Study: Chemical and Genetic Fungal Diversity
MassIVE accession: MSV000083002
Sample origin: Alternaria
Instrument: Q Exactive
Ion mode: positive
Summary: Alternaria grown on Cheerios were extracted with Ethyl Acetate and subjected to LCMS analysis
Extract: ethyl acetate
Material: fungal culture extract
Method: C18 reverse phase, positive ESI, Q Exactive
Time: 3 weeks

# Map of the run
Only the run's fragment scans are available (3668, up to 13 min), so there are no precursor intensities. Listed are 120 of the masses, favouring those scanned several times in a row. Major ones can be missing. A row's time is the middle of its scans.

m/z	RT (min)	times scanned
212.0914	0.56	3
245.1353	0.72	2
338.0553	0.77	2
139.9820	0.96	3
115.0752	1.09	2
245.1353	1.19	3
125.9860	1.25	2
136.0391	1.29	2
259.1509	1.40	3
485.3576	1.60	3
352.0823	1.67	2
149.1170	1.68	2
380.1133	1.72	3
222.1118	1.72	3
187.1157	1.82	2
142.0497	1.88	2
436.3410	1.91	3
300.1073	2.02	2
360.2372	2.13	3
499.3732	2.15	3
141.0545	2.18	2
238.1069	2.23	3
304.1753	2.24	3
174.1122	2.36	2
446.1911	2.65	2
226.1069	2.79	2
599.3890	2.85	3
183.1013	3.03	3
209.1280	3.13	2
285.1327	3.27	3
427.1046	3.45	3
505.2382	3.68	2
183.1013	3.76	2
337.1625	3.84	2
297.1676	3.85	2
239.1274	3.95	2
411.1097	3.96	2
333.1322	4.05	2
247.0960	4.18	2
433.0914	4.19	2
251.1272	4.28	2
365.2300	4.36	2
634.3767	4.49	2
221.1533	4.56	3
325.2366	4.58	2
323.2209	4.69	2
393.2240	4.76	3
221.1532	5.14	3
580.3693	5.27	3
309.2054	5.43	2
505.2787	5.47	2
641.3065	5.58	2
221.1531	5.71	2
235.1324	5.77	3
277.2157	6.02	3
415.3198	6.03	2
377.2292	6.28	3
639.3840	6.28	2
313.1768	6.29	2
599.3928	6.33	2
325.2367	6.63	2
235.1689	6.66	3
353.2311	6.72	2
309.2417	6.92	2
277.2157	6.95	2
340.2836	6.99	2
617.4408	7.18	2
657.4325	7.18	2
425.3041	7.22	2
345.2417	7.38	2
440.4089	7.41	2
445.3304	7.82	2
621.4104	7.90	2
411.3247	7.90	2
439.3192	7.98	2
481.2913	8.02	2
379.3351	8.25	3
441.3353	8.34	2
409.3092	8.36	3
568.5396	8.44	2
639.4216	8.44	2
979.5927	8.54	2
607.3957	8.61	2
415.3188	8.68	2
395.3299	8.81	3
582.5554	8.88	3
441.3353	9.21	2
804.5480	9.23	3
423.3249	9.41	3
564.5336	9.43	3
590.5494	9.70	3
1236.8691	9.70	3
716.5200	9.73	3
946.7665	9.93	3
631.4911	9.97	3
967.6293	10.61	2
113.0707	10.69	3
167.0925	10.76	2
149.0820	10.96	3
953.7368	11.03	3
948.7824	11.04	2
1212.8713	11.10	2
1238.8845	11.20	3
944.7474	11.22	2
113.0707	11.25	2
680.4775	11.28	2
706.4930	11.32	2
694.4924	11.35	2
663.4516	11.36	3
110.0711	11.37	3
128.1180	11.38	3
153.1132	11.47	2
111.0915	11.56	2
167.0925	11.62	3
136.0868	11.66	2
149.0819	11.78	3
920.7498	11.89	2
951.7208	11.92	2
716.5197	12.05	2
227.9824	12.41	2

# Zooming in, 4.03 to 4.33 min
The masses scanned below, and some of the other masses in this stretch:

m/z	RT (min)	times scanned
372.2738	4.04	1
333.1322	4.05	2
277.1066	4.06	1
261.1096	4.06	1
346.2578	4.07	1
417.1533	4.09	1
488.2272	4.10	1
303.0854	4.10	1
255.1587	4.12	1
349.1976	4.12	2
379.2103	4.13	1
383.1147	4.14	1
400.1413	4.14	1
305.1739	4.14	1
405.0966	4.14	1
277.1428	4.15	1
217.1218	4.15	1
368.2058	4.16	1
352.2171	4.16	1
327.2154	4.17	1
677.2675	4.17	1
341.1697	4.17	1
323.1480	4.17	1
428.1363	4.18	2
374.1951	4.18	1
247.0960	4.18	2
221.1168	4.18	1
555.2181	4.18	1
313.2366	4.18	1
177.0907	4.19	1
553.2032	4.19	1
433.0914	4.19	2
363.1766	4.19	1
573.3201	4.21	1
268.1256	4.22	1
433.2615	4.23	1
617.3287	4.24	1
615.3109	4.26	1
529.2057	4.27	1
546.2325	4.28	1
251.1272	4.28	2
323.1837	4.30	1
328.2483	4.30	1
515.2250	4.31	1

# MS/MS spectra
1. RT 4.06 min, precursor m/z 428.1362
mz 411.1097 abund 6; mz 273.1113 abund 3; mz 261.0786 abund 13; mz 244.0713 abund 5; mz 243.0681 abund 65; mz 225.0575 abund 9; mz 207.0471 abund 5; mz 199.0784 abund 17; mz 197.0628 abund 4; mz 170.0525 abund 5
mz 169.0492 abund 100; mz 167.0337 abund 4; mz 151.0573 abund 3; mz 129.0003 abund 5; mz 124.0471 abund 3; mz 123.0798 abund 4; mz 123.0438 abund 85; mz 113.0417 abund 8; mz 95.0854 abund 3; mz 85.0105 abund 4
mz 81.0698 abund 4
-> Likely formula C19H22O8S ([M+NH4]+, ion C19H26NO8S+). (p = 1.00). Likely class: Macrolides and analogues.
Candidates for C19H22O8S [M+NH4]+, with the chance of each: Cyclothiocurvularin A, CC1CCCC2SCC(O)(C(=O)O)C2C(=O)c2c(O)cc(O)cc2CC(=O)O1 0.09 | CC1CCCC(SCC(=O)C(=O)O)CC(=O)c2c(O)cc(O)cc2CC(=O)O1 (in silico) 0.04 | something else 0.87
Peak formulas, by exact mass: 411.1097 C19H23O8S+ | 261.0786 C11H17O5S+ | 243.0681 C11H15O4S+ | 225.0575 C11H13O3S+ | 207.0471 C11H11O2S+ | 199.0784 C10H15O2S+ | 197.0628 C10H13O2S+ | 169.0492 C8H9O4+ | 167.0337 C8H7O4+ | 129.0003 C5H5O2S+ | 123.0438 C7H7O2+ | 113.0417 C6H9S+

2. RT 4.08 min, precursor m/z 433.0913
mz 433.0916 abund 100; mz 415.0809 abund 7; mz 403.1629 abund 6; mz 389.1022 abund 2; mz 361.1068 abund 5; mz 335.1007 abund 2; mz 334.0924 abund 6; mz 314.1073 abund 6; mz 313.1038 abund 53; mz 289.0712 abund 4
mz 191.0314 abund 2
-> Appears at about the same time as scan 1, and together they fit one molecule, C19H22O8S, as [M+NH4]+ there and [M+Na]+ here. The ion is then C19H22NaO8S+.
Candidates for C19H22O8S [M+Na]+, with the chance of each: CC1CCCC(SCC(=O)C(=O)O)CC(=O)c2c(O)cc(O)cc2CC(=O)O1 (in silico) 0.16 | Cyclothiocurvularin A, CC1CCCC2SCC(O)(C(=O)O)C2C(=O)c2c(O)cc(O)cc2CC(=O)O1 0.04 | something else 0.80
Peak formulas, by exact mass: 433.0916 C19H22NaO8S+ precursor | 415.0809 C19H20NaO7S+ | 389.1022 C18H22NaO6S+ | 361.1068 C17H22NaO5S+ | 313.1038 C16H18NaO5+ | 191.0314 C8H8NaO4+

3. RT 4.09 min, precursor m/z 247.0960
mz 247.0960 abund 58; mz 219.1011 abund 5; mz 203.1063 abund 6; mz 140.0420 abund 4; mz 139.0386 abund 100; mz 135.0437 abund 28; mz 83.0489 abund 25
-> Ion formula C14H15O4+; adduct and structure open. (p = 1.00).
Peak formulas, by exact mass: 247.0960 C14H15O4+ precursor | 219.1011 C13H15O3+ | 203.1063 C13H15O2+ | 139.0386 C7H7O3+ | 135.0437 C8H7O2+ | 83.0489 C5H7O+

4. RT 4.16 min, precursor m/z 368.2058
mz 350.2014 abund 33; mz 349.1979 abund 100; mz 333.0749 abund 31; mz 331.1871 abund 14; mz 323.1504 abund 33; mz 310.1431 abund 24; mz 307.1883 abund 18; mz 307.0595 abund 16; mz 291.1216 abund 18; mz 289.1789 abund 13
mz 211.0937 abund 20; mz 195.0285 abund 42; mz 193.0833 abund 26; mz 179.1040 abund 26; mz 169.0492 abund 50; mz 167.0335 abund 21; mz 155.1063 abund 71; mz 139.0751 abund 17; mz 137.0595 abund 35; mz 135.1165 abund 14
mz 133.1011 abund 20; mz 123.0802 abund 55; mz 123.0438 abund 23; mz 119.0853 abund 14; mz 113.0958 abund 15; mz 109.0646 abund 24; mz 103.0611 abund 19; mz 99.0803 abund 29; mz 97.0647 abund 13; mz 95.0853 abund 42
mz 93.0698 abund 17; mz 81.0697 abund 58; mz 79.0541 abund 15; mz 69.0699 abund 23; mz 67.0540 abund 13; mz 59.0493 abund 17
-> Likely formula C19H26O6 ([M+NH4]+, ion C19H30NO6+). A better scan would help confirm this. (p = 0.77).
Peak formulas, by exact mass: 291.1216 C16H19O5+ | 289.1789 C18H25O3+ | 195.0285 C9H7O5+ | 169.0492 C8H9O4+ | 167.0335 C8H7O4+ | 155.1063 C9H15O2+ | 139.0751 C8H11O2+ | 137.0595 C8H9O2+ | 135.1165 C10H15+ | 133.1011 C10H13+ | 123.0802 C8H11O+ | 123.0438 C7H7O2+ | 119.0853 C9H11+ | 113.0958 C7H13O+ | 109.0646 C7H9O+ | 99.0803 C6H11O+ | 97.0647 C6H9O+ | 95.0853 C7H11+ | 93.0698 C7H9+ | 81.0697 C6H9+ | 79.0541 C6H7+ | 69.0699 C5H9+ | 67.0540 C5H7+ | 59.0493 C3H7O+

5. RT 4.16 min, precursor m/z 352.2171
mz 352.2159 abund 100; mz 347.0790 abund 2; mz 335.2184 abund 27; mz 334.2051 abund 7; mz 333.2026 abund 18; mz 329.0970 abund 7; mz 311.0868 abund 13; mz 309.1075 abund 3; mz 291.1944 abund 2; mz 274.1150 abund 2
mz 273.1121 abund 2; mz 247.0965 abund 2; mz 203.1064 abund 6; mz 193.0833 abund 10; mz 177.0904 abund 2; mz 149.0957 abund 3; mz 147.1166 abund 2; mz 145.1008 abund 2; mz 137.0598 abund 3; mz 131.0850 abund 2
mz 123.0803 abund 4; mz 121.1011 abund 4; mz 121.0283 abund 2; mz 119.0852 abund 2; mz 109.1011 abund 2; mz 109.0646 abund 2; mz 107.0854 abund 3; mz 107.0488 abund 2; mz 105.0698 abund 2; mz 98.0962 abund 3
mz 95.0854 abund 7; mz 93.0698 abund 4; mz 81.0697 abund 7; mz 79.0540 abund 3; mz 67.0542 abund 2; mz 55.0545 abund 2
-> Small ions: 149.0957 C10H13O+, 147.1166 C11H15+, 145.1008 C11H13+, 137.0598 C8H9O2+, 131.0850 C10H11+, 123.0803 C8H11O+, 119.0852 C9H11+, 109.1011 C8H13+, 109.0646 C7H9O+, 107.0854 C8H11+, 107.0488 C7H7O+, 105.0698 C8H9+, 98.0962 C6H12N+, 95.0854 C7H11+, 93.0698 C7H9+, 81.0697 C6H9+, 79.0540 C6H7+, 67.0542 C5H7+, 55.0545 C4H7+.

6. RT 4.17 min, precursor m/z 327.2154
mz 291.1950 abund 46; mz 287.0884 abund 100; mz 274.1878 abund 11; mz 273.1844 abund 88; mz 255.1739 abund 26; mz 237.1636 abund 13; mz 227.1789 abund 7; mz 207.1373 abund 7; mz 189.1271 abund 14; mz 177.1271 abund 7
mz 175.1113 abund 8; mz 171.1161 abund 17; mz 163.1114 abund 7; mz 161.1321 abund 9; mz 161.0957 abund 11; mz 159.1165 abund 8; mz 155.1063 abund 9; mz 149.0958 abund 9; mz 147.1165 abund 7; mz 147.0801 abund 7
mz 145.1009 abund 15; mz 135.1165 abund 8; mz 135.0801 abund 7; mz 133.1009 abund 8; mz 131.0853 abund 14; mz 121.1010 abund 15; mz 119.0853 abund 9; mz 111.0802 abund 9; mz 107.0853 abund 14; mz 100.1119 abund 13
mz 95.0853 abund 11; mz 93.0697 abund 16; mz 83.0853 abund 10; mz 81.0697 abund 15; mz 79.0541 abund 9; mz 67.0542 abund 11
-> Ion formula C18H31O5+; adduct and structure open. A better scan would help confirm this. (p = 0.96).
Peak formulas, by exact mass: 291.1950 C18H27O3+ | 273.1844 C18H25O2+ | 255.1739 C18H23O+ | 237.1636 C18H21+ | 227.1789 C17H23+ | 207.1373 C13H19O2+ | 177.1271 C12H17O+ | 175.1113 C12H15O+ | 171.1161 C13H15+ | 163.1114 C11H15O+ | 161.1321 C12H17+ | 161.0957 C11H13O+ | 159.1165 C12H15+ | 155.1063 C9H15O2+ | 149.0958 C10H13O+ | 147.1165 C11H15+ | 147.0801 C10H11O+ | 145.1009 C11H13+ | 135.1165 C10H15+ | 135.0801 C9H11O+ | 133.1009 C10H13+ | 131.0853 C10H11+ | 119.0853 C9H11+ | 111.0802 C7H11O+ | 107.0853 C8H11+ | 95.0853 C7H11+ | 93.0697 C7H9+ | 83.0853 C6H11+ | 81.0697 C6H9+ | 79.0541 C6H7+ | 67.0542 C5H7+

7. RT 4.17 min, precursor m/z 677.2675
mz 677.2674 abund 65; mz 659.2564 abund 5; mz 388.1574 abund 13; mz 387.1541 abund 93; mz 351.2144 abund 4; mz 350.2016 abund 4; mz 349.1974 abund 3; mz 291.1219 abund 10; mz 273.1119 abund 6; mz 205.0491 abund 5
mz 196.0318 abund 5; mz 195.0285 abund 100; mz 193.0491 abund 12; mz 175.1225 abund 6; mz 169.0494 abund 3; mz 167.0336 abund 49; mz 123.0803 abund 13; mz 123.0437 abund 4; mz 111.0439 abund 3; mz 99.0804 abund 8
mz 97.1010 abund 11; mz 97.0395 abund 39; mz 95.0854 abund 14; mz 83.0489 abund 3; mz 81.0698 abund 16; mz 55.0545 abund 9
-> Small ions: 123.0803 C8H11O+, 99.0804 C6H11O+, 97.1010 C7H13+, 97.0395 C4H5N2O+, 95.0854 C7H11+, 81.0698 C6H9+, 55.0545 C4H7+. Formula candidates: C34H42N2NaO11+, score 0.09.

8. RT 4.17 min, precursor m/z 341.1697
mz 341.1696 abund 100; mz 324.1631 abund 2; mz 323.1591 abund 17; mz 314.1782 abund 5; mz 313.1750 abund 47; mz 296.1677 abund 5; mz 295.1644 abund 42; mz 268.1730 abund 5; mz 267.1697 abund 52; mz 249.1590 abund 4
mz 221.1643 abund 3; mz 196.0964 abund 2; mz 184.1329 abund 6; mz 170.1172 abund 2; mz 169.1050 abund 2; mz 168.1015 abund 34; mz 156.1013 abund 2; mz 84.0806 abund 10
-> Likely formula C16H24N2O6 ([M+H]+, ion C16H25N2O6+). (p = 0.87).
Peak formulas, by exact mass: 341.1696 C16H25N2O6+ precursor | 323.1591 C16H23N2O5+ | 313.1750 C15H25N2O5+ | 295.1644 C15H23N2O4+ | 267.1697 C14H23N2O3+ | 249.1590 C14H21N2O2+ | 221.1643 C13H21N2O+ | 184.1329 C10H18NO2+ | 168.1015 C9H14NO2+ | 84.0806 C5H10N+

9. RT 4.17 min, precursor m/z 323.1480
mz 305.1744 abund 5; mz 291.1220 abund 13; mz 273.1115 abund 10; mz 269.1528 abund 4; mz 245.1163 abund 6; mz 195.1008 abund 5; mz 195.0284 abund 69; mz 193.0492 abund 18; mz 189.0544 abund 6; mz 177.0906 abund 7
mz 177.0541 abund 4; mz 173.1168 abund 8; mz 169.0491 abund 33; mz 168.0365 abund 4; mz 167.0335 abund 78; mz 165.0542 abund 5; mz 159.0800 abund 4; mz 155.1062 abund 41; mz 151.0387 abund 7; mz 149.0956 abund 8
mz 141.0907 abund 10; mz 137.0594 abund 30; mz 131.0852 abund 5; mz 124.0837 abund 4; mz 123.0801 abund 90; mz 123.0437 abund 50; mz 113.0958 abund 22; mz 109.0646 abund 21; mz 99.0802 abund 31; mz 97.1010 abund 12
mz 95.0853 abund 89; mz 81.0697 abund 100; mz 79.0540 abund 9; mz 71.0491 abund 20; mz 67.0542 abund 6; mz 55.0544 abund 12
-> Ion formula C17H23O6+; adduct and structure open. (p = 1.00).
Peak formulas, by exact mass: 291.1220 C16H19O5+ | 273.1115 C16H17O4+ | 245.1163 C15H17O3+ | 195.1008 C11H15O3+ | 195.0284 C9H7O5+ | 193.0492 C10H9O4+ | 189.0544 C11H9O3+ | 177.0906 C11H13O2+ | 173.1168 C9H17O3+ | 169.0491 C8H9O4+ | 167.0335 C8H7O4+ | 165.0542 C9H9O3+ | 155.1062 C9H15O2+ | 151.0387 C8H7O3+ | 149.0956 C10H13O+ | 141.0907 C8H13O2+ | 137.0594 C8H9O2+ | 131.0852 C10H11+ | 123.0801 C8H11O+ | 123.0437 C7H7O2+ | 113.0958 C7H13O+ | 109.0646 C7H9O+ | 99.0802 C6H11O+ | 97.1010 C7H13+ | 95.0853 C7H11+ | 81.0697 C6H9+ | 79.0540 C6H7+ | 71.0491 C4H7O+ | 67.0542 C5H7+ | 55.0544 C4H7+

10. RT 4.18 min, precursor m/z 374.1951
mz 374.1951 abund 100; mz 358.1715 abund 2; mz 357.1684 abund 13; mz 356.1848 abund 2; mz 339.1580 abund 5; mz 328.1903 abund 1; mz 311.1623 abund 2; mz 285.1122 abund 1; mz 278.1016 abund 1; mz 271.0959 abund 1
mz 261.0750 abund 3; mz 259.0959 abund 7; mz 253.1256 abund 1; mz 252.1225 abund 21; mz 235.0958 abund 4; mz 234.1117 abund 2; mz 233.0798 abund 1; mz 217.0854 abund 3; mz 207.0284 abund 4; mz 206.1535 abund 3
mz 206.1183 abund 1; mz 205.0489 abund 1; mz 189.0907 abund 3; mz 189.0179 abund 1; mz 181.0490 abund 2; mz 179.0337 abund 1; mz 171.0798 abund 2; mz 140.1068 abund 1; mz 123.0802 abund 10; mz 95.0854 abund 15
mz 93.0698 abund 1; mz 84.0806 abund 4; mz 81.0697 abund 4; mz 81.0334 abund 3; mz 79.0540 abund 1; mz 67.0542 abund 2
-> Ion formula C21H28NO5+; adduct and structure open. (p = 0.99).
Peak formulas, by exact mass: 374.1951 C21H28NO5+ precursor | 357.1684 C21H25O5+ | 356.1848 C21H26NO4+ | 339.1580 C21H23O4+ | 328.1903 C20H26NO3+ | 278.1016 C14H16NO5+ | 271.0959 C16H15O4+ | 261.0750 C14H13O5+ | 259.0959 C15H15O4+ | 252.1225 C13H18NO4+ | 235.0958 C13H15O4+ | 234.1117 C13H16NO3+ | 233.0798 C13H13O4+ | 217.0854 C13H13O3+ | 207.0284 C10H7O5+ | 206.1535 C13H20NO+ | 189.0907 C12H13O2+ | 181.0490 C9H9O4+ | 179.0337 C9H7O4+ | 171.0798 C12H11O+ | 140.1068 C8H14NO+ | 123.0802 C8H11O+ | 95.0854 C7H11+ | 84.0806 C5H10N+ | 81.0697 C6H9+ | 81.0334 C5H5O+ | 79.0540 C6H7+ | 67.0542 C5H7+

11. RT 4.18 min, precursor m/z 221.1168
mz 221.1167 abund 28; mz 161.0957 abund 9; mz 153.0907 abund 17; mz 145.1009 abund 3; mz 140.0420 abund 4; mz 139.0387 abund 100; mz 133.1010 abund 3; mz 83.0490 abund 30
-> Ion formula C13H17O3+; adduct and structure open. (p = 1.00). Likely class: Pyrans.
Peak formulas, by exact mass: 221.1167 C13H17O3+ precursor | 161.0957 C11H13O+ | 153.0907 C9H13O2+ | 139.0387 C7H7O3+ | 83.0490 C5H7O+

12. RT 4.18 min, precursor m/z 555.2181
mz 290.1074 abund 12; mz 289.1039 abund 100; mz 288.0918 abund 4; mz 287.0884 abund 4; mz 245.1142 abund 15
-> Best ion formula, uncertain: C28H36NaO10+. This ion alone may not settle the call. (p = 0.85).
Peak formulas, by exact mass: 289.1039 C14H18NaO5+ | 287.0884 C14H16NaO5+ | 245.1142 C13H18NaO3+

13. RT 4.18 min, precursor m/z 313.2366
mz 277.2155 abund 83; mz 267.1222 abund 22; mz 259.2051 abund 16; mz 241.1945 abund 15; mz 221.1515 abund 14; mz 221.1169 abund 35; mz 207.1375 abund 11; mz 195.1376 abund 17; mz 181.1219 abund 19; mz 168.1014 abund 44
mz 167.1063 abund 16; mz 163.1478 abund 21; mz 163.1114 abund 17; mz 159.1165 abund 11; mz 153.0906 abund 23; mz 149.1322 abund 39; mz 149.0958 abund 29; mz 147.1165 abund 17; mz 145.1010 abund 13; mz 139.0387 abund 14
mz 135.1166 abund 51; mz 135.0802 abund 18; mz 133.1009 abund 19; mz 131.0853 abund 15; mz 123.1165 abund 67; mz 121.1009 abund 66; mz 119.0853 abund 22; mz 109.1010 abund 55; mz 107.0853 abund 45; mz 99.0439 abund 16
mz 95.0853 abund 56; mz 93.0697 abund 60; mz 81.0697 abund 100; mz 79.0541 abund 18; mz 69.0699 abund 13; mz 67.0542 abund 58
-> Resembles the [M+H-H2O]+ spectrum of FA 18:2;O3 (m/z 311.2217); the precursor differs by +H2. That gives C18H33O4+. The formula is firmer than the structure.
Peak formulas, by exact mass: 277.2155 C18H29O2+ | 259.2051 C18H27O+ | 241.1945 C18H25+ | 195.1376 C12H19O2+ | 163.1478 C12H19+ | 163.1114 C11H15O+ | 159.1165 C12H15+ | 149.1322 C11H17+ | 149.0958 C10H13O+ | 147.1165 C11H15+ | 145.1010 C11H13+ | 135.1166 C10H15+ | 135.0802 C9H11O+ | 133.1009 C10H13+ | 131.0853 C10H11+ | 123.1165 C9H15+ | 119.0853 C9H11+ | 109.1010 C8H13+ | 107.0853 C8H11+ | 95.0853 C7H11+ | 93.0697 C7H9+ | 81.0697 C6H9+ | 79.0541 C6H7+ | 69.0699 C5H9+ | 67.0542 C5H7+

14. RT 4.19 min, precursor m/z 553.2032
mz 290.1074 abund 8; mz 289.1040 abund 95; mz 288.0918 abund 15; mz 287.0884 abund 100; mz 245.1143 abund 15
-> Likely formula C28H34O10 ([M+Na]+, ion C28H34NaO10+). (p = 0.90).
Peak formulas, by exact mass: 289.1040 C14H18NaO5+ | 287.0884 C14H16NaO5+ | 245.1143 C13H18NaO3+

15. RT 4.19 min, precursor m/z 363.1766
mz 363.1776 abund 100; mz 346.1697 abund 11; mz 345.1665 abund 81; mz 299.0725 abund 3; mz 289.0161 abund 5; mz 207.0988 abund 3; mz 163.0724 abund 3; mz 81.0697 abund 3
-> Likely formula C18H28O6 ([M+Na]+, ion C18H28NaO6+). (p = 0.93).
Peak formulas, by exact mass: 363.1776 C18H28NaO6+ precursor | 345.1665 C18H26NaO5+

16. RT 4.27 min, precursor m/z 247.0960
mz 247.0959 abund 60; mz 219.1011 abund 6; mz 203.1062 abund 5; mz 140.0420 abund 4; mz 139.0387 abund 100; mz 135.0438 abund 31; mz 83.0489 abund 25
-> Ion formula C14H15O4+; adduct and structure open. (p = 1.00).
Peak formulas, by exact mass: 247.0959 C14H15O4+ precursor | 219.1011 C13H15O3+ | 203.1062 C13H15O2+ | 139.0387 C7H7O3+ | 135.0438 C8H7O2+ | 83.0489 C5H7O+

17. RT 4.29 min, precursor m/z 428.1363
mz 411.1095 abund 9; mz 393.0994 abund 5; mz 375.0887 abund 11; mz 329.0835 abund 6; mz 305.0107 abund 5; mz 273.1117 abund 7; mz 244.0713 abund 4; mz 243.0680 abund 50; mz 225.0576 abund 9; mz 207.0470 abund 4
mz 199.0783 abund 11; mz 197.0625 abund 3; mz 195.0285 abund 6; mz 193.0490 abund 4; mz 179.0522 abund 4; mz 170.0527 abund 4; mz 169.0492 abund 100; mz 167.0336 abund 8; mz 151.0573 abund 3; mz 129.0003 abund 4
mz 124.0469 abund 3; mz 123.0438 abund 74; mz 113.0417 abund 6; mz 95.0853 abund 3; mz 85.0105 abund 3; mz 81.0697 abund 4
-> Likely formula C19H22O8S ([M+NH4]+, ion C19H26NO8S+). (p = 1.00). Likely class: Macrolides and analogues.
Candidates for C19H22O8S [M+NH4]+, with the chance of each: Cyclothiocurvularin A, CC1CCCC2SCC(O)(C(=O)O)C2C(=O)c2c(O)cc(O)cc2CC(=O)O1 0.09 | CC1CCCC(SCC(=O)C(=O)O)CC(=O)c2c(O)cc(O)cc2CC(=O)O1 (in silico) 0.04 | something else 0.87
Peak formulas, by exact mass: 411.1095 C19H23O8S+ | 393.0994 C19H21O7S+ | 375.0887 C19H19O6S+ | 329.0835 C18H17O4S+ | 273.1117 C16H17O4+ | 243.0680 C11H15O4S+ | 225.0576 C11H13O3S+ | 207.0470 C11H11O2S+ | 199.0783 C10H15O2S+ | 195.0285 C9H7O5+ | 169.0492 C8H9O4+ | 167.0336 C8H7O4+ | 129.0003 C5H5O2S+ | 123.0438 C7H7O2+ | 113.0417 C6H9S+ | 81.0697 C6H9+

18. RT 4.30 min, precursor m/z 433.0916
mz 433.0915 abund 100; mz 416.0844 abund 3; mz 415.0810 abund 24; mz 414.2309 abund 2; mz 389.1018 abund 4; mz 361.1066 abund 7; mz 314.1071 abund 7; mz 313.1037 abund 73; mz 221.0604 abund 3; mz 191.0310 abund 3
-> This mass peaks at the same time as that of scan 1, and together they fit one molecule, C19H22O8S, as [M+NH4]+ there and [M+Na]+ here. The ion is then C19H22NaO8S+.
Candidates for C19H22O8S [M+Na]+, with the chance of each: CC1CCCC(SCC(=O)C(=O)O)CC(=O)c2c(O)cc(O)cc2CC(=O)O1 (in silico) 0.16 | Cyclothiocurvularin A, CC1CCCC2SCC(O)(C(=O)O)C2C(=O)c2c(O)cc(O)cc2CC(=O)O1 0.04 | something else 0.80
Peak formulas, by exact mass: 433.0915 C19H22NaO8S+ precursor | 415.0810 C19H20NaO7S+ | 389.1018 C18H22NaO6S+ | 361.1066 C17H22NaO5S+ | 313.1037 C16H18NaO5+ | 221.0604 C10H14NaO2S+ | 191.0310 C8H8NaO4+

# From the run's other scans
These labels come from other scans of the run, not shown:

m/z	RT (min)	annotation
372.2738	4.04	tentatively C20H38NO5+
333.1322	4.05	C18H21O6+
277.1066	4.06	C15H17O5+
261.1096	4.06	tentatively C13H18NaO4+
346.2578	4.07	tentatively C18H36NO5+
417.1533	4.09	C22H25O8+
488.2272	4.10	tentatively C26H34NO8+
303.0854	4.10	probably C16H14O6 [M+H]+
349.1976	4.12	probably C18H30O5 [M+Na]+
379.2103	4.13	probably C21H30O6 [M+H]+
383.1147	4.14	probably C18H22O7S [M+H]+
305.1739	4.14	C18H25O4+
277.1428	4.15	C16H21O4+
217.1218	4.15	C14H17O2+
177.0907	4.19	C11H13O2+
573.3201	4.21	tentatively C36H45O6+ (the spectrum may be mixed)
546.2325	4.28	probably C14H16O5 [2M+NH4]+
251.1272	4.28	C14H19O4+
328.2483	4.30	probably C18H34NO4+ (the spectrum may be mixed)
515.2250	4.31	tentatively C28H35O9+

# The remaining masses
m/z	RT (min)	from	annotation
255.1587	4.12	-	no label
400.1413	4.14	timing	probably [M+NH4]+ of the molecule that gives 383.1147 (C18H22O7S)
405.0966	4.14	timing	probably [M+Na]+ of the molecule that gives 383.1147 (C18H22O7S)
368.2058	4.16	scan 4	probably C19H26O6 [M+NH4]+
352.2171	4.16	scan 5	no label
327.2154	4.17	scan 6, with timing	probably [M+H]+ of the molecule that gives 349.1976 (C18H30O5)
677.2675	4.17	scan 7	no label
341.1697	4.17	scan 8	probably C16H24N2O6 [M+H]+
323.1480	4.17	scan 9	C17H23O6+
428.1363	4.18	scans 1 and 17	probably C19H22O8S [M+NH4]+
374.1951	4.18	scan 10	C21H28NO5+
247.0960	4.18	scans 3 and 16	C14H15O4+
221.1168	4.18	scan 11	C13H17O3+
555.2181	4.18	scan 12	tentatively C28H36NaO10+
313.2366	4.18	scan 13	C18H33O4+
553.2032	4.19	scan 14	probably C28H34O10 [M+Na]+
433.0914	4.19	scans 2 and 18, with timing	probably [M+Na]+ of the molecule that gives 428.1363 (C19H22O8S)
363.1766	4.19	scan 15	probably C18H28O6 [M+Na]+
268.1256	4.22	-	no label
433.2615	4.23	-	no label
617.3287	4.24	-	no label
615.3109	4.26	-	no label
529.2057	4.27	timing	probably [2M+H]+ of the molecule that gives 546.2325 (C14H16O5)
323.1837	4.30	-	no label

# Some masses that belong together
- At 4.12 min, 2 masses probably come from one molecule, C18H30O5: 349.1976 [M+Na]+ and 327.2154 [M+H]+.
- At 4.14 min, 3 masses probably come from one molecule, C18H22O7S: 383.1147 [M+H]+, 405.0966 [M+Na]+ and 400.1413 [M+NH4]+.
- At 4.18 min, 2 masses probably come from one molecule, C19H22O8S: 428.1363 [M+NH4]+ and 433.0914 [M+Na]+.
- At 4.28 min, 2 masses probably come from one molecule, C14H16O5: 546.2325 [2M+NH4]+ and 529.2057 [2M+H]+.